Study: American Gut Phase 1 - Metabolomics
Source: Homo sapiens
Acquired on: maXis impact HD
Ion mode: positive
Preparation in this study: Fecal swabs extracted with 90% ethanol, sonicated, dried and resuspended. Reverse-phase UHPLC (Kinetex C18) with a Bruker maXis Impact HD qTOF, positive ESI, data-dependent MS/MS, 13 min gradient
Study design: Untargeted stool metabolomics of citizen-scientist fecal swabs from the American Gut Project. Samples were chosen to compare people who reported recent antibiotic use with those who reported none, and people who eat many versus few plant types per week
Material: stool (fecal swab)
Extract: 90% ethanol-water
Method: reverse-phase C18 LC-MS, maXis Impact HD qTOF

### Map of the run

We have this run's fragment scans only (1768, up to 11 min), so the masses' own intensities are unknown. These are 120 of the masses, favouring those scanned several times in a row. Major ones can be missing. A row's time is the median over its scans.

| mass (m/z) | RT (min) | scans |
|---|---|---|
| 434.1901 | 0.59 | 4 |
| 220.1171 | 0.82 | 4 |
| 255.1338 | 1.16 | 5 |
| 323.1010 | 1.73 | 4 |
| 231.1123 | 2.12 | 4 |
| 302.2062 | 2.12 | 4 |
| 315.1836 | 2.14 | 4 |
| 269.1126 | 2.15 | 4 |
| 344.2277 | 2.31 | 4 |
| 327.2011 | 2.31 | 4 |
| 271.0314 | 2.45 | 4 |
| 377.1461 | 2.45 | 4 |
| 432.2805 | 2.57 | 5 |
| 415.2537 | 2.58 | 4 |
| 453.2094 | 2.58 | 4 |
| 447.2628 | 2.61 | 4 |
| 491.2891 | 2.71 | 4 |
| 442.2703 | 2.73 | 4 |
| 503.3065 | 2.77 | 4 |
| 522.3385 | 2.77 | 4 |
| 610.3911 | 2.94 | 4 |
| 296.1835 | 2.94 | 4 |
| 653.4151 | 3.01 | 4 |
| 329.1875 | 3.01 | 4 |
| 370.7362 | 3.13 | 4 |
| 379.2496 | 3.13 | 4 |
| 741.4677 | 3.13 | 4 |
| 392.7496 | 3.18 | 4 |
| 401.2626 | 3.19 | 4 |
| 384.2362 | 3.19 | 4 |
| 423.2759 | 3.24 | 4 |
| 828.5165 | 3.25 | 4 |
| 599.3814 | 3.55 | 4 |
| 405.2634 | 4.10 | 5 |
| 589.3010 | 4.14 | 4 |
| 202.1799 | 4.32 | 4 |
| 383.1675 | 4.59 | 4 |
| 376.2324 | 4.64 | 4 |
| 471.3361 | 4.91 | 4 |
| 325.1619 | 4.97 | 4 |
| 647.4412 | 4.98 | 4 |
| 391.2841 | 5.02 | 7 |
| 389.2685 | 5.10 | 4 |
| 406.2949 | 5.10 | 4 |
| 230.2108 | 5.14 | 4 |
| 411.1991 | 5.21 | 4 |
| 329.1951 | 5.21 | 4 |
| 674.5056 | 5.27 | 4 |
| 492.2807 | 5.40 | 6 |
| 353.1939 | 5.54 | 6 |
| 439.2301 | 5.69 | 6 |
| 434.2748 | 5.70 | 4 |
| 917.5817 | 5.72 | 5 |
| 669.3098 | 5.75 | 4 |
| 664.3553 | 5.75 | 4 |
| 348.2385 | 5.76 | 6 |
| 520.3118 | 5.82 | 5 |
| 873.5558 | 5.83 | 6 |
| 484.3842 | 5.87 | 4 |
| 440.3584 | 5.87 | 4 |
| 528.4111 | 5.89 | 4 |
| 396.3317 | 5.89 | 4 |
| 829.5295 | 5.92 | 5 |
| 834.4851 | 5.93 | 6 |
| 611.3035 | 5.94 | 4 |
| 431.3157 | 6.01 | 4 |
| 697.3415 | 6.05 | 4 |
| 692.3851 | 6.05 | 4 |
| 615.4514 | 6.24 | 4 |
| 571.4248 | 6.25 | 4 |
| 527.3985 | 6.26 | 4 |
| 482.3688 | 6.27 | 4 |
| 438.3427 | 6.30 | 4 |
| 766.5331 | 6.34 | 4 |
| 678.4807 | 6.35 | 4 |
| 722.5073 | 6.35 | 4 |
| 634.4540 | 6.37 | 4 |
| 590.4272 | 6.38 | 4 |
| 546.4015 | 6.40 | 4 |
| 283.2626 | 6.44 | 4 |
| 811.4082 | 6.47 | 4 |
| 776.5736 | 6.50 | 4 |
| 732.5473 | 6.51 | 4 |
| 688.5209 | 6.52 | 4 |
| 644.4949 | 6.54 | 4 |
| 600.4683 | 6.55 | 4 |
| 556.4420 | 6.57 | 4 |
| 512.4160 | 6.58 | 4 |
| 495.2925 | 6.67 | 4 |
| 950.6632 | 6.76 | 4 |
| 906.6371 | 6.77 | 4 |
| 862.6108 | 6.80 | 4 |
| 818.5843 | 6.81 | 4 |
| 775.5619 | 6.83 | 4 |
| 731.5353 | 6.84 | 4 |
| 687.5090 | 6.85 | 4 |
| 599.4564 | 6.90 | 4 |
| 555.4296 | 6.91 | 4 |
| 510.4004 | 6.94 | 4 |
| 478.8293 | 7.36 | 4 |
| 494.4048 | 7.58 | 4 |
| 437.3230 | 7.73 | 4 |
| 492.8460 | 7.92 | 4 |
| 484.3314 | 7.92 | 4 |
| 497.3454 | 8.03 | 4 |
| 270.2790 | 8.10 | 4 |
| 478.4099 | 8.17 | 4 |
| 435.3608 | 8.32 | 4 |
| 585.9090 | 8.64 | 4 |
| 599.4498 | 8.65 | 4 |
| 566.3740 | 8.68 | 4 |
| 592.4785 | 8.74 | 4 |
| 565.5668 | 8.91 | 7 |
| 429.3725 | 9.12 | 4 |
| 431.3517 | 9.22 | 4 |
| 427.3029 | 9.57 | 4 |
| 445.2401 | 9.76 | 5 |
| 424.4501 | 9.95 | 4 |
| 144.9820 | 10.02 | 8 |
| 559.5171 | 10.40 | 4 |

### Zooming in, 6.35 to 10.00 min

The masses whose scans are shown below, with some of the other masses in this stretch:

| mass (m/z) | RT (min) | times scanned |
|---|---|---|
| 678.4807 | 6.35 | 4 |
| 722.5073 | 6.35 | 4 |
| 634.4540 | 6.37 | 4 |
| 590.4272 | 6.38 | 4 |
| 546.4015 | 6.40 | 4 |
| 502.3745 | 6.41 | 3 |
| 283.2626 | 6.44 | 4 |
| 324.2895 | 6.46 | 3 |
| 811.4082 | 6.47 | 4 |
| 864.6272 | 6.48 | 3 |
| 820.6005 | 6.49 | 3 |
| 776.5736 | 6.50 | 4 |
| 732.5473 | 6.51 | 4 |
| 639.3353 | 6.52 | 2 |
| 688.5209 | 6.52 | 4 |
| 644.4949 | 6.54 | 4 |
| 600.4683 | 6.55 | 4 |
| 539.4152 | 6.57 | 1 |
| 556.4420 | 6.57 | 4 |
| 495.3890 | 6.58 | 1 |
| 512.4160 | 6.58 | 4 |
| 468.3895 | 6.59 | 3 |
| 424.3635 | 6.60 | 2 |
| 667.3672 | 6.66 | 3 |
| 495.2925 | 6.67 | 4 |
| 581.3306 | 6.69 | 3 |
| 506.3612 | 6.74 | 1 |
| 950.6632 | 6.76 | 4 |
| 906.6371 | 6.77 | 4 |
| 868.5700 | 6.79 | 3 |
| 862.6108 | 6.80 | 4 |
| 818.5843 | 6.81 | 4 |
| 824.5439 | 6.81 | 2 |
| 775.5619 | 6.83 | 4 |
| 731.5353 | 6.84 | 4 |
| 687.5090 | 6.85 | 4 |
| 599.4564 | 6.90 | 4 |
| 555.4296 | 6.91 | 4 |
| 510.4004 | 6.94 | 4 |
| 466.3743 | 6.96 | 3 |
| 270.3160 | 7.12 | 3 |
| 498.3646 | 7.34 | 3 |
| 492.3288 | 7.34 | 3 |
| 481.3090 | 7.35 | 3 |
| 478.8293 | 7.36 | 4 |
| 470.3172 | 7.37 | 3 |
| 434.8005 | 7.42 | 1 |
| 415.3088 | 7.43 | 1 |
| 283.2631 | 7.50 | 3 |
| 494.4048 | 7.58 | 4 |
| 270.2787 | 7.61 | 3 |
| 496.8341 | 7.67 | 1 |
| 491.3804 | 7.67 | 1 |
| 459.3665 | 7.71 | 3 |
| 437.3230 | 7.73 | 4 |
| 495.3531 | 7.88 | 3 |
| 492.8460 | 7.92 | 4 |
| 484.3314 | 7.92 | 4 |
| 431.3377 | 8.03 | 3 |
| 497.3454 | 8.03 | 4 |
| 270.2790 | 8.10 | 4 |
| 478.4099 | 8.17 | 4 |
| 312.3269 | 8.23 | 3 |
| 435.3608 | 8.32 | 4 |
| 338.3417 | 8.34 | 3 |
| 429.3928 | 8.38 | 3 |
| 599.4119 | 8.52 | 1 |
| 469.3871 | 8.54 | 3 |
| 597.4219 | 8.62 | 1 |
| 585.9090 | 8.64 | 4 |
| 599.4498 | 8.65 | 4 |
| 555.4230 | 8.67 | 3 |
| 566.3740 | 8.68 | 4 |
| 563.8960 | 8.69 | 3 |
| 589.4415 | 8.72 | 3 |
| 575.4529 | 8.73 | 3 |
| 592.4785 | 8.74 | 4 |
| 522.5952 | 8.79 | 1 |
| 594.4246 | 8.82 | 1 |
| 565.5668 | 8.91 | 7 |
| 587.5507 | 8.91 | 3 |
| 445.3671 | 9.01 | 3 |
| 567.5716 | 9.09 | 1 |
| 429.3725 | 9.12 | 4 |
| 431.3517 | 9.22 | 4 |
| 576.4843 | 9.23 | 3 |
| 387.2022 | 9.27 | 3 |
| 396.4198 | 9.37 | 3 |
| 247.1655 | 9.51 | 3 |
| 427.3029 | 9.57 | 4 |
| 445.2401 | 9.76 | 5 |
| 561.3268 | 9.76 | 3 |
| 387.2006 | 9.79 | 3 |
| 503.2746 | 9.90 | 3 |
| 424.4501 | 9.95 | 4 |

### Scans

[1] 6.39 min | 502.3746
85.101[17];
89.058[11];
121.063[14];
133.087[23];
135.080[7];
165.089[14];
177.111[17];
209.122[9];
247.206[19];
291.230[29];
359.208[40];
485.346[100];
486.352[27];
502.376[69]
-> Tentative composition C27H52NO7+. A better scan would help confirm this. Confidence 0.90.
Chance of each structure for C27H48O7 [M+NH4]+: CCCCCCCCCc1ccc(OCCOCCOCCOCCOCCOCCO)cc1 (31%) | CCCCCCCCCc1ccccc1OCCOCCOCCOCCOCCOCCO (24%) | none of these (45%)
Annotated peaks: m/z 85.101 C6H13+ | m/z 135.080 C9H11O+ | m/z 247.206 C17H27O+ | m/z 359.208 C18H31O7+ loss of C9H21N | m/z 485.346 C27H49O7+ loss of NH3 | m/z 502.376 precursor

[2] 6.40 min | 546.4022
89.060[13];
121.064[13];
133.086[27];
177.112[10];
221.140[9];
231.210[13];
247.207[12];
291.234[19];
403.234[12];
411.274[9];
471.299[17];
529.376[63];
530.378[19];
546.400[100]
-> C29H56NO8+; most likely C29H52O8 as [M+NH4]+. No structure assigned. Confidence 0.88.
Chance of each structure for C29H52O8 [M+NH4]+: CCCCCCC(C)(C)c1ccc(OCCOCCOCCOCCOCCOCCOCCO)cc1 (21%) | CCCCCCCCCc1ccc(OCCOCCOCCOCCOCCOCCOCCO)cc1 (12%) | none of these (67%)
Annotated peaks: m/z 121.064 C8H9O+ | m/z 231.210 C17H27+ | m/z 403.234 C20H35O8+ loss of C9H21N | m/z 529.376 C29H53O8+ loss of NH3 | m/z 546.400 precursor

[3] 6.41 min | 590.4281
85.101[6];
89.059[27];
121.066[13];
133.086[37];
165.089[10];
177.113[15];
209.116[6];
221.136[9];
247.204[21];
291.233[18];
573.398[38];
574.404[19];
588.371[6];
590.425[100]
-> C31H60NO9+; most likely C31H56O9 as [M+NH4]+. No structure assigned. Confidence 0.76.
Chance of each structure for C31H56O9 [M+NH4]+: CCCCCCC(C)(C)c1ccc(OCCOCCOCCOCCOCCOCCOCCOCCO)cc1 (19%) | CCCCCCCCCc1ccc(OCCOCCOCCOCCOCCOCCOCCOCCO)cc1 (18%) | none of these (63%)
Annotated peaks: m/z 85.101 C6H13+ | m/z 209.116 C12H17O3+ | m/z 247.204 C17H27O+ | m/z 573.398 C31H57O9+ loss of NH3 | m/z 590.425 precursor

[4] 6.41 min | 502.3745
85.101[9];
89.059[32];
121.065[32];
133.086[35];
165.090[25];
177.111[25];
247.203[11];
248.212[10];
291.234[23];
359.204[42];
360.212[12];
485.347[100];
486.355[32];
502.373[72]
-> C27H52NO7+; most likely C27H48O7 as [M+NH4]+. No structure assigned. Confidence 0.85.
Chance of each structure for C27H48O7 [M+NH4]+: CCCCCCC(C)(C)c1ccc(OCCOCCOCCOCCOCCOCCO)cc1 (13%) | CCCCCCCCCc1ccc(OCCOCCOCCOCCOCCOCCO)cc1 (12%) | none of these (75%)
Annotated peaks: m/z 85.101 C6H13+ | m/z 121.065 C8H9O+ | m/z 165.090 C10H13O2+ | m/z 248.212 C17H28O+• | m/z 359.204 C18H31O7+ loss of C9H21N | m/z 485.347 C27H49O7+ loss of NH3 | m/z 502.373 precursor

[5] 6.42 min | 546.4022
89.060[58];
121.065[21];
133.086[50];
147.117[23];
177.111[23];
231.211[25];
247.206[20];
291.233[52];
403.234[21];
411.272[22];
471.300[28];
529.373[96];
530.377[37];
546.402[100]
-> C29H56NO8+; most likely C29H52O8 as [M+NH4]+. No structure assigned. Confidence 0.86.
Chance of each structure for C29H52O8 [M+NH4]+: CCCCCCC(C)(C)c1ccc(OCCOCCOCCOCCOCCOCCOCCO)cc1 (21%) | CCCCCCCCCc1ccc(OCCOCCOCCOCCOCCOCCOCCO)cc1 (12%) | none of these (67%)
Annotated peaks: m/z 121.065 C8H9O+ | m/z 147.117 C11H15+ | m/z 231.211 C17H27+ | m/z 247.206 C17H27O+ | m/z 291.233 C19H31O2+ | m/z 403.234 C20H35O8+ loss of C9H21N | m/z 529.373 C29H53O8+ loss of NH3 | m/z 546.402 precursor

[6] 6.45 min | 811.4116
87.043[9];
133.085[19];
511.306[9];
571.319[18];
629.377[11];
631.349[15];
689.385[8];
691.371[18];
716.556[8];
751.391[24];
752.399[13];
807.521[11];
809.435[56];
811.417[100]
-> Neutral losses: C2H4O2 to 751.391, C6H12O6 to 631.349. Small ions: 87.043 C4H7O2+.

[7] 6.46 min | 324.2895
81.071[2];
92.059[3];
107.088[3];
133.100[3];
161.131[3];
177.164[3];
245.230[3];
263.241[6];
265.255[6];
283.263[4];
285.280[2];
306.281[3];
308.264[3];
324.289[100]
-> Composition C20H38NO2+; not identified further.

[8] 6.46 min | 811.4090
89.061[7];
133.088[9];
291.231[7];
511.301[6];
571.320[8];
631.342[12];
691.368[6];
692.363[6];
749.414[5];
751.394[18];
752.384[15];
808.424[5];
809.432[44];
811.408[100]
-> Tentative composition C39H64NaO16+. A better scan would help confirm this.

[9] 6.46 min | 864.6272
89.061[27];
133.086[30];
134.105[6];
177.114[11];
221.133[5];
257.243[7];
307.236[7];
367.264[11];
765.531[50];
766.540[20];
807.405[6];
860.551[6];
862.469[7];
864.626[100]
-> Tentative composition C42H90NO16+. A better scan would help confirm this. Confidence 0.74.
Annotated peaks: m/z 221.133 C17H17+ | m/z 367.264 C25H35O2+ | m/z 765.531 C40H77O13+ | m/z 864.626 precursor

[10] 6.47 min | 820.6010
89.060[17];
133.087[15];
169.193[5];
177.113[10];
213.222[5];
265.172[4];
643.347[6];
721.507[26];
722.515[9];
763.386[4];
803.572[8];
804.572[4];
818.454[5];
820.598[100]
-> C40H86NO15+; most likely C40H82O15 as [M+NH4]+. No structure assigned. A better scan would help confirm this. Confidence 0.70.
Chance of each structure for C40H82O15 [M+NH4]+: CCCCCCCCCCCCOCCOCCOCCOCCOCCOCCOCCOCCOCCOCCOCCOCCOCCOCCO (24%) | CCCCCCOCCOCCOCCOCCOCCOCCOCCOCCOCCOCCOCCOCCOCCOCCOCCCCCC (10%) | none of these (66%)
Annotated peaks: m/z 89.060 C4H9O2+ | m/z 213.222 C14H29O+ | m/z 721.507 C38H73O12+ | m/z 803.572 C40H83O15+ loss of NH3 | m/z 820.598 precursor

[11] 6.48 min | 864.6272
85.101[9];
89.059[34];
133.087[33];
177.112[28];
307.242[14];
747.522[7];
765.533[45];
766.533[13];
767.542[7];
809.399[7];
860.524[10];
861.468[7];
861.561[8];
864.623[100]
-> Tentative composition C42H90NO16+. A better scan would help confirm this. Confidence 0.73.
Annotated peaks: m/z 85.101 C6H13+ | m/z 89.059 C4H9O2+ | m/z 307.242 C23H31+ | m/z 747.522 C40H75O12+ | m/z 765.533 C40H77O13+ | m/z 766.533 C39H76NO13+ | m/z 864.623 precursor

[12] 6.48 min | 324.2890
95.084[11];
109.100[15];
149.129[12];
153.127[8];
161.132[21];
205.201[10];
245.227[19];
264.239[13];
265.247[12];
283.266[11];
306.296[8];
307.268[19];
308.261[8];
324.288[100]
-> Composition C20H38NO2+; not identified further.

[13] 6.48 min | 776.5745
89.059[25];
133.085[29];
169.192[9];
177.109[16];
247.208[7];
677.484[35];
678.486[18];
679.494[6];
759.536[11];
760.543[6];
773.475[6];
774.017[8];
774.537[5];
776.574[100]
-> Tentatively CCCCCCCCCCCCOCCOCCOCCOCCOCCOCCOCCOCCOCCOCCOCCOCCOCCO or a related isomer (C38H78O14, [M+NH4]+). A better scan would help confirm this. Confidence 0.65.
Annotated peaks: m/z 89.059 C4H9O2+ | m/z 677.484 C36H69O11+ | m/z 679.494 C36H71O11+ | m/z 760.543 C37H78NO14+ loss of CH4 | m/z 776.574 precursor

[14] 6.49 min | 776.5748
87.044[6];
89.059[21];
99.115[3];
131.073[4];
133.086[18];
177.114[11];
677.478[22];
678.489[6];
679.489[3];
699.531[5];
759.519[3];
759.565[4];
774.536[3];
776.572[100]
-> Tentative composition C38H82NO14+. Confidence 0.58.
Annotated peaks: m/z 87.044 C4H7O2+ | m/z 89.059 C4H9O2+ | m/z 677.478 C36H69O11+ | m/z 776.572 precursor

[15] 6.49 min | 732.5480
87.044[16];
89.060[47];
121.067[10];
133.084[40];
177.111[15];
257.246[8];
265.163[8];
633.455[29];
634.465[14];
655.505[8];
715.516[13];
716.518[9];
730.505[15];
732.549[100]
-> Tentative composition C36H78NO13+. Confidence 0.75. Likely class: Organooxygen compounds.
Annotated peaks: m/z 87.044 C4H7O2+ | m/z 89.060 C4H9O2+ | m/z 257.246 C16H33O2+ | m/z 265.163 C12H25O6+ | m/z 633.455 C34H65O10+ | m/z 715.516 C36H75O13+ loss of NH3 | m/z 716.518 C35H74NO13+ loss of CH4 | m/z 732.549 precursor

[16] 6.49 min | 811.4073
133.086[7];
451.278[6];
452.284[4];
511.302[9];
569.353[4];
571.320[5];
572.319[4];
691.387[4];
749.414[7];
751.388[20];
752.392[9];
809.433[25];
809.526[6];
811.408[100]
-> Tentative composition C39H64NaO16+. A better scan would help confirm this.

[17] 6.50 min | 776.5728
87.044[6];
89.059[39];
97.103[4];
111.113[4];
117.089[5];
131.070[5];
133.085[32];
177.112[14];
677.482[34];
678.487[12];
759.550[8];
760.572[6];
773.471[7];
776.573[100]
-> C38H82NO14+; most likely C38H78O14 as [M+NH4]+. No structure assigned. Confidence 0.75.
Chance of each structure for C38H78O14 [M+NH4]+: CCCCCCCCCCCCOCCOCCOCCOCCOCCOCCOCCOCCOCCOCCOCCOCCOCCO (34%) | none of these (66%)
Annotated peaks: m/z 87.044 C4H7O2+ | m/z 89.059 C4H9O2+ | m/z 131.070 C6H11O3+ | m/z 677.482 C36H69O11+ | m/z 776.573 precursor

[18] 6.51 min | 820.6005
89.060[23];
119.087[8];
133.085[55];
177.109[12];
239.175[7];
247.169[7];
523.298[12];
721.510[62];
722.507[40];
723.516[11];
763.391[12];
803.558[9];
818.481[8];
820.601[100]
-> Tentative composition C40H86NO15+. A better scan would help confirm this. Confidence 0.73.
Annotated peaks: m/z 89.060 C4H9O2+ | m/z 247.169 C16H23O2+ | m/z 721.510 C38H73O12+ | m/z 722.507 C37H72NO12+ | m/z 820.601 precursor

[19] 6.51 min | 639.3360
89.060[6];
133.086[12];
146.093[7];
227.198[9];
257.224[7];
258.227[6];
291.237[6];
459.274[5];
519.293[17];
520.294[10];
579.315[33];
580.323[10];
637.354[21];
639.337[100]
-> Tentative composition C31H52NaO12+. A better scan would help confirm this. Confidence 0.79.
Annotated peaks: m/z 89.060 C4H9O2+ | m/z 639.337 precursor

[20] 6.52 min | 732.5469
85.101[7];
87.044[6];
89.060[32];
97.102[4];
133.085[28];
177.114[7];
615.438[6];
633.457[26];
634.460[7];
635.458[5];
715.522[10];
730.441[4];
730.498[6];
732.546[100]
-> Tentative composition C36H78NO13+. Confidence 0.67.
Annotated peaks: m/z 85.101 C6H13+ | m/z 87.044 C4H7O2+ | m/z 89.060 C4H9O2+ | m/z 633.457 C34H65O10+ | m/z 715.522 C36H75O13+ loss of NH3 | m/z 732.546 precursor

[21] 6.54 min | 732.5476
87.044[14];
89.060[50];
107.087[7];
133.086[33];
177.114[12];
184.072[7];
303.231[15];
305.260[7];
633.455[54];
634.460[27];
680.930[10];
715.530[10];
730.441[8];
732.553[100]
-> Small ions: 89.060 C4H9O2+, 87.044 C4H7O2+. Commonly read as 89.060 (polyethylene glycol unit), though other structures fit.

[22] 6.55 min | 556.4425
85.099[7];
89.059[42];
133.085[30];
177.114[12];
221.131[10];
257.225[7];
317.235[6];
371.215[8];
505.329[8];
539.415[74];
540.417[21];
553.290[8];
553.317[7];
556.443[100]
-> C28H62NO9+; most likely C28H58O9 as [M+NH4]+. No structure assigned. Confidence 0.90. Likely class: Organooxygen compounds.
Chance of each structure for C28H58O9 [M+NH4]+: Octaethylene glycol monododecyl ether, CCCCCCCCCCCCOCCOCCOCCOCCOCCOCCOCCOCCO (49%) | none of these (51%)
Annotated peaks: m/z 89.059 C4H9O2+ | m/z 221.131 C17H17+ | m/z 257.225 C19H29+ | m/z 539.415 C28H59O9+ loss of NH3 | m/z 556.443 precursor

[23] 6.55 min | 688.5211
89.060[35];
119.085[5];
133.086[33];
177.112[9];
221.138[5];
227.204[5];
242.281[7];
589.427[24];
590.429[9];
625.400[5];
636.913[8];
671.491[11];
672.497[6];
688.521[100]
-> Tentative composition C34H74NO12+. Confidence 0.75. Likely class: Organooxygen compounds.
Annotated peaks: m/z 89.060 C4H9O2+ | m/z 119.085 C9H11+ | m/z 221.138 C10H21O5+ | m/z 589.427 C32H61O9+ | m/z 671.491 C34H71O12+ loss of NH3 | m/z 688.521 precursor

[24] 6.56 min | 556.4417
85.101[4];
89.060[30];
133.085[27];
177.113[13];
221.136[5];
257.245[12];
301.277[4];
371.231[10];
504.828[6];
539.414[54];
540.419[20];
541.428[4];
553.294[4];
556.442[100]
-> C28H62NO9+; most likely C28H58O9 as [M+NH4]+. No structure assigned. A better scan would help confirm this. Confidence 0.85.
Chance of each structure for C28H58O9 [M+NH4]+: Octaethylene glycol monododecyl ether, CCCCCCCCCCCCOCCOCCOCCOCCOCCOCCOCCOCCO (40%) | CCCCCCOCCOCCOCCOCCOCCOCCOCCOCCOCCCCCC (4%) | none of these (56%)
Annotated peaks: m/z 85.101 C6H13+ | m/z 89.060 C4H9O2+ | m/z 539.414 C28H59O9+ loss of NH3 | m/z 556.442 precursor

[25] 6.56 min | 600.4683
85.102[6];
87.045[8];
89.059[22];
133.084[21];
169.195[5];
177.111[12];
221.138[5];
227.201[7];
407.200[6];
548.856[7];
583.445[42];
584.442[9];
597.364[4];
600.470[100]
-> Composition C30H66NO10+; not identified further.

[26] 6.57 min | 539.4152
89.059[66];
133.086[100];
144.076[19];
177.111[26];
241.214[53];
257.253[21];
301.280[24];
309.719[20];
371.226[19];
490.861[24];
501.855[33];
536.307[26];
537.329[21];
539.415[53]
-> Appears at about the same time as scan 22, and the two masses fit one molecule, C28H58O9, as [M+NH4]+ there and [M+H]+ here. So this ion is probably C28H59O9+.

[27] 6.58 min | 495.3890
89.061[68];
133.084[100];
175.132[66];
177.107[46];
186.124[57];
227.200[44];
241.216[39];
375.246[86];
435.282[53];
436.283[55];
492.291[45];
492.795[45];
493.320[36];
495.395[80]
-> Tentative composition C26H55O8+.

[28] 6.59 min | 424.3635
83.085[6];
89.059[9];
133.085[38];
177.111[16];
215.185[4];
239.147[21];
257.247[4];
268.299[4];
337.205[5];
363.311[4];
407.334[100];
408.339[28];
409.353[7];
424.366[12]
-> Likely Laureth-5, CCCCCCCCCCCCOCCOCCOCCOCCOCCO or a close isomer (C22H46O6, [M+NH4]+). Confidence 0.77. Likely class: Organooxygen compounds.
Annotated peaks: m/z 83.085 C6H11+ | m/z 239.147 C10H23O6+ loss of C12H27N | m/z 407.334 C22H47O6+ loss of NH3 | m/z 424.366 precursor

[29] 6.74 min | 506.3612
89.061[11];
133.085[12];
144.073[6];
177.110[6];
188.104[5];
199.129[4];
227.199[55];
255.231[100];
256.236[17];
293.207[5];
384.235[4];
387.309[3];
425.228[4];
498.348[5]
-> Tentative composition C26H53NO6P+. Another ion of the same compound would help confirm this. Confidence 0.67.
Annotated peaks: m/z 227.199 C14H27O2+ | m/z 255.231 C16H31O2+

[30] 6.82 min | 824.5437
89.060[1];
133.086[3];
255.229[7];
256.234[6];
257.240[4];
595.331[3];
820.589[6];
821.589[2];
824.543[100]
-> Small ions: 89.060 C4H9O2+. Commonly read as 89.060 (polyethylene glycol unit), though other structures fit.

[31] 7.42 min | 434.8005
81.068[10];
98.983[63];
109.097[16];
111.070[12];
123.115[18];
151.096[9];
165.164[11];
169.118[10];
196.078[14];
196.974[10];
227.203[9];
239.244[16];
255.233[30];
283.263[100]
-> Small ions: 165.164 C12H21+.

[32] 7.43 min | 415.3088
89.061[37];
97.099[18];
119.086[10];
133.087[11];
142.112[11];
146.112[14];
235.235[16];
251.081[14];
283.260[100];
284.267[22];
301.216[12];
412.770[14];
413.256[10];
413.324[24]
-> Small ions: 119.086 C9H11+.

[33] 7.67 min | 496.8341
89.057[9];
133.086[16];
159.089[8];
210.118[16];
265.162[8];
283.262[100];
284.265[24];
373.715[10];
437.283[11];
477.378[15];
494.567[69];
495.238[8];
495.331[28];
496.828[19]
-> No annotation.

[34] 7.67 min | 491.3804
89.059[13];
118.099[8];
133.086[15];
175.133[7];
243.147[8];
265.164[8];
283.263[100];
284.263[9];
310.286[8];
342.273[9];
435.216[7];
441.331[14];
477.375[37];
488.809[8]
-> Small ions: 89.059 C4H9O2+.

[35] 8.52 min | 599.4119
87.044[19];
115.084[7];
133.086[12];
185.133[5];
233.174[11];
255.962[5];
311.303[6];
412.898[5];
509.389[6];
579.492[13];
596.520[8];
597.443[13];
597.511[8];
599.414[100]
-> Tentative composition C33H59O9+. A better scan would help confirm this.

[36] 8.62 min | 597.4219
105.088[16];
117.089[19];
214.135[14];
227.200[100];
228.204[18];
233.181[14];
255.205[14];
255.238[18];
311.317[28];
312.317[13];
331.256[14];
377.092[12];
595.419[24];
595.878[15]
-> Tentative composition C30H61O11+. A better scan would help confirm this. Some main peaks are unassigned, so the spectrum may be mixed.

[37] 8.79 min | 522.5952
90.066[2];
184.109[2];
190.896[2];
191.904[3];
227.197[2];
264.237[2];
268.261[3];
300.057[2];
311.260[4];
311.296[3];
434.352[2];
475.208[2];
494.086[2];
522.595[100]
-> Tentative composition C36H76N+. A better scan would help confirm this.

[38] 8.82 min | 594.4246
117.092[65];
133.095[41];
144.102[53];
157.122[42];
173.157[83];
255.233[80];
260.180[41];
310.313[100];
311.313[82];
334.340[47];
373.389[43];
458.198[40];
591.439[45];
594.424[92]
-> Small ions: 157.122 C9H17O2+, 144.102 C7H14NO2+.

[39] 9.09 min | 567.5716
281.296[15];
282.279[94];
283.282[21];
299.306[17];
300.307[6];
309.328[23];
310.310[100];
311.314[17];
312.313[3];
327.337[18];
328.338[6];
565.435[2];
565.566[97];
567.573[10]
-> Tentatively N-[2-(hexadecanoylamino)ethyl]octadecanamide, CCCCCCCCCCCCCCCCCC(=O)NCCNC(=O)CCCCCCCCCCCCCCC or a related isomer (C36H72N2O2, [M+H]+). What was isolated is the M+2 isotope of that ion. Confidence 0.62.

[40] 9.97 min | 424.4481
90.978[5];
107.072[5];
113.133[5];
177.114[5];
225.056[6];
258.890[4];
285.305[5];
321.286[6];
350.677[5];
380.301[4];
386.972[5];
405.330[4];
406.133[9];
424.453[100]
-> Tentative composition C28H58NO+. A better scan would help confirm this.

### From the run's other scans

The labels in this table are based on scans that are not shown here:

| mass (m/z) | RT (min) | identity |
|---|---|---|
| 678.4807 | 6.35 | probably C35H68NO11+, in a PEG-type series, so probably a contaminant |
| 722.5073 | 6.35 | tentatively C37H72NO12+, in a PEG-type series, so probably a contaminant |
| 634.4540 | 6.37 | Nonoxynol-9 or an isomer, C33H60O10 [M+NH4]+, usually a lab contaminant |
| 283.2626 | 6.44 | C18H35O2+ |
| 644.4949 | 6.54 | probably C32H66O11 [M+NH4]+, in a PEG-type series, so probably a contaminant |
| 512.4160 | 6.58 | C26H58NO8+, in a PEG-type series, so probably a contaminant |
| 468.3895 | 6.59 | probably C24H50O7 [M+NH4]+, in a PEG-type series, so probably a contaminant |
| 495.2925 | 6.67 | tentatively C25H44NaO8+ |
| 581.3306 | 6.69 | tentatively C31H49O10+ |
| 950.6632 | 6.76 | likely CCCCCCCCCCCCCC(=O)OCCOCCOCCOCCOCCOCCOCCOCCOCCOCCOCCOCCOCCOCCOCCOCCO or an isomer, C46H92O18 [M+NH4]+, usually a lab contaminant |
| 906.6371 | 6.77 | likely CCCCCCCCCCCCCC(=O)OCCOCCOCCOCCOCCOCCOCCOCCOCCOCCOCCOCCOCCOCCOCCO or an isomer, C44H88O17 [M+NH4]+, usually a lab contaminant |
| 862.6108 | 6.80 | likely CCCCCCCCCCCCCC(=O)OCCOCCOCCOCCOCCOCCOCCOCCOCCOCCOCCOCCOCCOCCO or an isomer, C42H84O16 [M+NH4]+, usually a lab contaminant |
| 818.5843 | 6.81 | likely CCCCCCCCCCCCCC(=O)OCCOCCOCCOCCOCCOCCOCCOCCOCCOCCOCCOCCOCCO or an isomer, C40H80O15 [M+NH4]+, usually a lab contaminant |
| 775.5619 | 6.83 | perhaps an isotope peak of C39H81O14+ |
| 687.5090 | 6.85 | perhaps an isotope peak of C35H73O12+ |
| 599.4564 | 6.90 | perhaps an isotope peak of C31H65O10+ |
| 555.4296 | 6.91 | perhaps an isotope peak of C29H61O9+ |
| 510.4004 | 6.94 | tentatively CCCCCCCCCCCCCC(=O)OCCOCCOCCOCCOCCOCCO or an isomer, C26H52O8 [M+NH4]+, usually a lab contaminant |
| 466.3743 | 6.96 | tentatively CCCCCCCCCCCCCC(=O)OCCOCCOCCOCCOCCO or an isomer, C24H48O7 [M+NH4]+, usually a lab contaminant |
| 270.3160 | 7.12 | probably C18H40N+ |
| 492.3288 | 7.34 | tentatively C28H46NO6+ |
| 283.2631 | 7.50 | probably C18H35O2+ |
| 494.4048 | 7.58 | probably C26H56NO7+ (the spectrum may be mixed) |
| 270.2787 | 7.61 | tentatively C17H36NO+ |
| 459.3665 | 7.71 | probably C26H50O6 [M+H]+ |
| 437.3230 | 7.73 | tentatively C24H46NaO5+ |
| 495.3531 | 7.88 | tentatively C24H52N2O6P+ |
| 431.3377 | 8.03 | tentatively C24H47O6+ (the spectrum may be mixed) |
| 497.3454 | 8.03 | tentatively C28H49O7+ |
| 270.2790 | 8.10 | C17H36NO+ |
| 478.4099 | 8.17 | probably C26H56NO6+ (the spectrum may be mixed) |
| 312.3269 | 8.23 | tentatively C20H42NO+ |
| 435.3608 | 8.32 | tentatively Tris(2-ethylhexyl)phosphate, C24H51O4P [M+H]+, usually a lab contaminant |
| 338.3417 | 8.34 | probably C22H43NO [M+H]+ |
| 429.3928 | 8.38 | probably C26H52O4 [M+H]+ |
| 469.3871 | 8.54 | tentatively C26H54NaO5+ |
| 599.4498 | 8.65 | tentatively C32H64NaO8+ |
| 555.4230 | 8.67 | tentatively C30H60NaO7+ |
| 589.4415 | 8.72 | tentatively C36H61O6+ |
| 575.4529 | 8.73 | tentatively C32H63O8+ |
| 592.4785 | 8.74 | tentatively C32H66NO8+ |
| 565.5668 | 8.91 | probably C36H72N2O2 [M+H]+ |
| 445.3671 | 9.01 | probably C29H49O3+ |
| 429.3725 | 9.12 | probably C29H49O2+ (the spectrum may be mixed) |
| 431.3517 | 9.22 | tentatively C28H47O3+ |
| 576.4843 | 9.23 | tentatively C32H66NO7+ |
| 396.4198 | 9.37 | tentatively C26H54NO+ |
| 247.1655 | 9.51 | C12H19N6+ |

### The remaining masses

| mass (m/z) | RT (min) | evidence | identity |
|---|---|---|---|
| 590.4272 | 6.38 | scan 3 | probably C31H56O9 [M+NH4]+, in a PEG-type series, so probably a contaminant |
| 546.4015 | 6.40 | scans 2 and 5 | probably C29H52O8 [M+NH4]+, in a PEG-type series, so probably a contaminant |
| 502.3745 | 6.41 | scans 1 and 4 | probably C27H48O7 [M+NH4]+, in a PEG-type series, so probably a contaminant |
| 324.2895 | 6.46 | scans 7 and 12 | probably C20H38NO2+ |
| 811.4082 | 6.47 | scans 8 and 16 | tentatively C39H64NaO16+ |
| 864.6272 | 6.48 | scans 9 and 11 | tentatively C42H90NO16+, in a PEG-type series, so probably a contaminant |
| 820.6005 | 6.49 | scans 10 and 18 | probably C40H82O15 [M+NH4]+, in a PEG-type series, so probably a contaminant |
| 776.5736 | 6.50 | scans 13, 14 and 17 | tentatively CCCCCCCCCCCCOCCOCCOCCOCCOCCOCCOCCOCCOCCOCCOCCOCCOCCO or an isomer, C38H78O14 [M+NH4]+, usually a lab contaminant |
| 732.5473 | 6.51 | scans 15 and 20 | tentatively C36H78NO13+, in a PEG-type series, so probably a contaminant |
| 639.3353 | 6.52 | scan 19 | tentatively C31H52NaO12+ |
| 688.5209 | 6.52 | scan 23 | tentatively C34H74NO12+, in a PEG-type series, so probably a contaminant |
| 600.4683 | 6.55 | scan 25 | probably C30H66NO10+, in a PEG-type series, so probably a contaminant |
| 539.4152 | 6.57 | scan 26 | probably C28H58O9 [M+H]+ (the spectrum may be mixed) |
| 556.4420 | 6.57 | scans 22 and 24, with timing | probably [M+NH4]+ of the molecule that gives 539.4152 (C28H58O9) |
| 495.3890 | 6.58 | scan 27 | tentatively C26H55O8+ |
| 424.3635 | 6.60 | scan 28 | likely Laureth-5 or an isomer, C22H46O6 [M+NH4]+, usually a lab contaminant |
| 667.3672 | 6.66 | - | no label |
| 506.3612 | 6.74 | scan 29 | tentatively C26H53NO6P+ |
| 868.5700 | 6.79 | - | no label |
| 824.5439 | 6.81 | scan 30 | no label |
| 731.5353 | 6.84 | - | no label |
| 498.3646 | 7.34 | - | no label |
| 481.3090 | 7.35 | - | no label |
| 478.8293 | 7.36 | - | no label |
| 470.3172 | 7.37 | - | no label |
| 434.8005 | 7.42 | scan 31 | no label |
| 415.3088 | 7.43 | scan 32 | no label |
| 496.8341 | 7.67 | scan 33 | no label |
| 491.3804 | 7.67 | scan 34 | no label |
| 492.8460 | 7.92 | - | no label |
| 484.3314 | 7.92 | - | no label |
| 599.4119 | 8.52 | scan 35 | tentatively C33H59O9+ |
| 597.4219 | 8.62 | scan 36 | tentatively C30H61O11+ (the spectrum may be mixed) |
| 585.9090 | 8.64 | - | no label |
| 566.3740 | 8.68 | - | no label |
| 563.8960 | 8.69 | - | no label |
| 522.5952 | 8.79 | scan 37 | tentatively C36H76N+ |
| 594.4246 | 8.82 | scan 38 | no label |
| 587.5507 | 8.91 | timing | probably [M+Na]+ of the molecule that gives 565.5668 (C36H72N2O2) |
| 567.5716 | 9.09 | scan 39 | perhaps an isotope peak of C36H73N2O2+ |
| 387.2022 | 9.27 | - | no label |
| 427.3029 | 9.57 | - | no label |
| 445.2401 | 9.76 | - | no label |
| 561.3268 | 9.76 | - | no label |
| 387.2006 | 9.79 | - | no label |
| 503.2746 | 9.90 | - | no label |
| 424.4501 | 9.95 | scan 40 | tentatively C28H58NO+ |

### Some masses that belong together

- At 6.57 min, 2 masses probably come from one molecule, C28H58O9: 539.4152 [M+H]+ and 556.4420 [M+NH4]+.
- At 8.91 min, 2 masses probably come from one molecule, C36H72N2O2: 565.5668 [M+H]+ and 587.5507 [M+Na]+.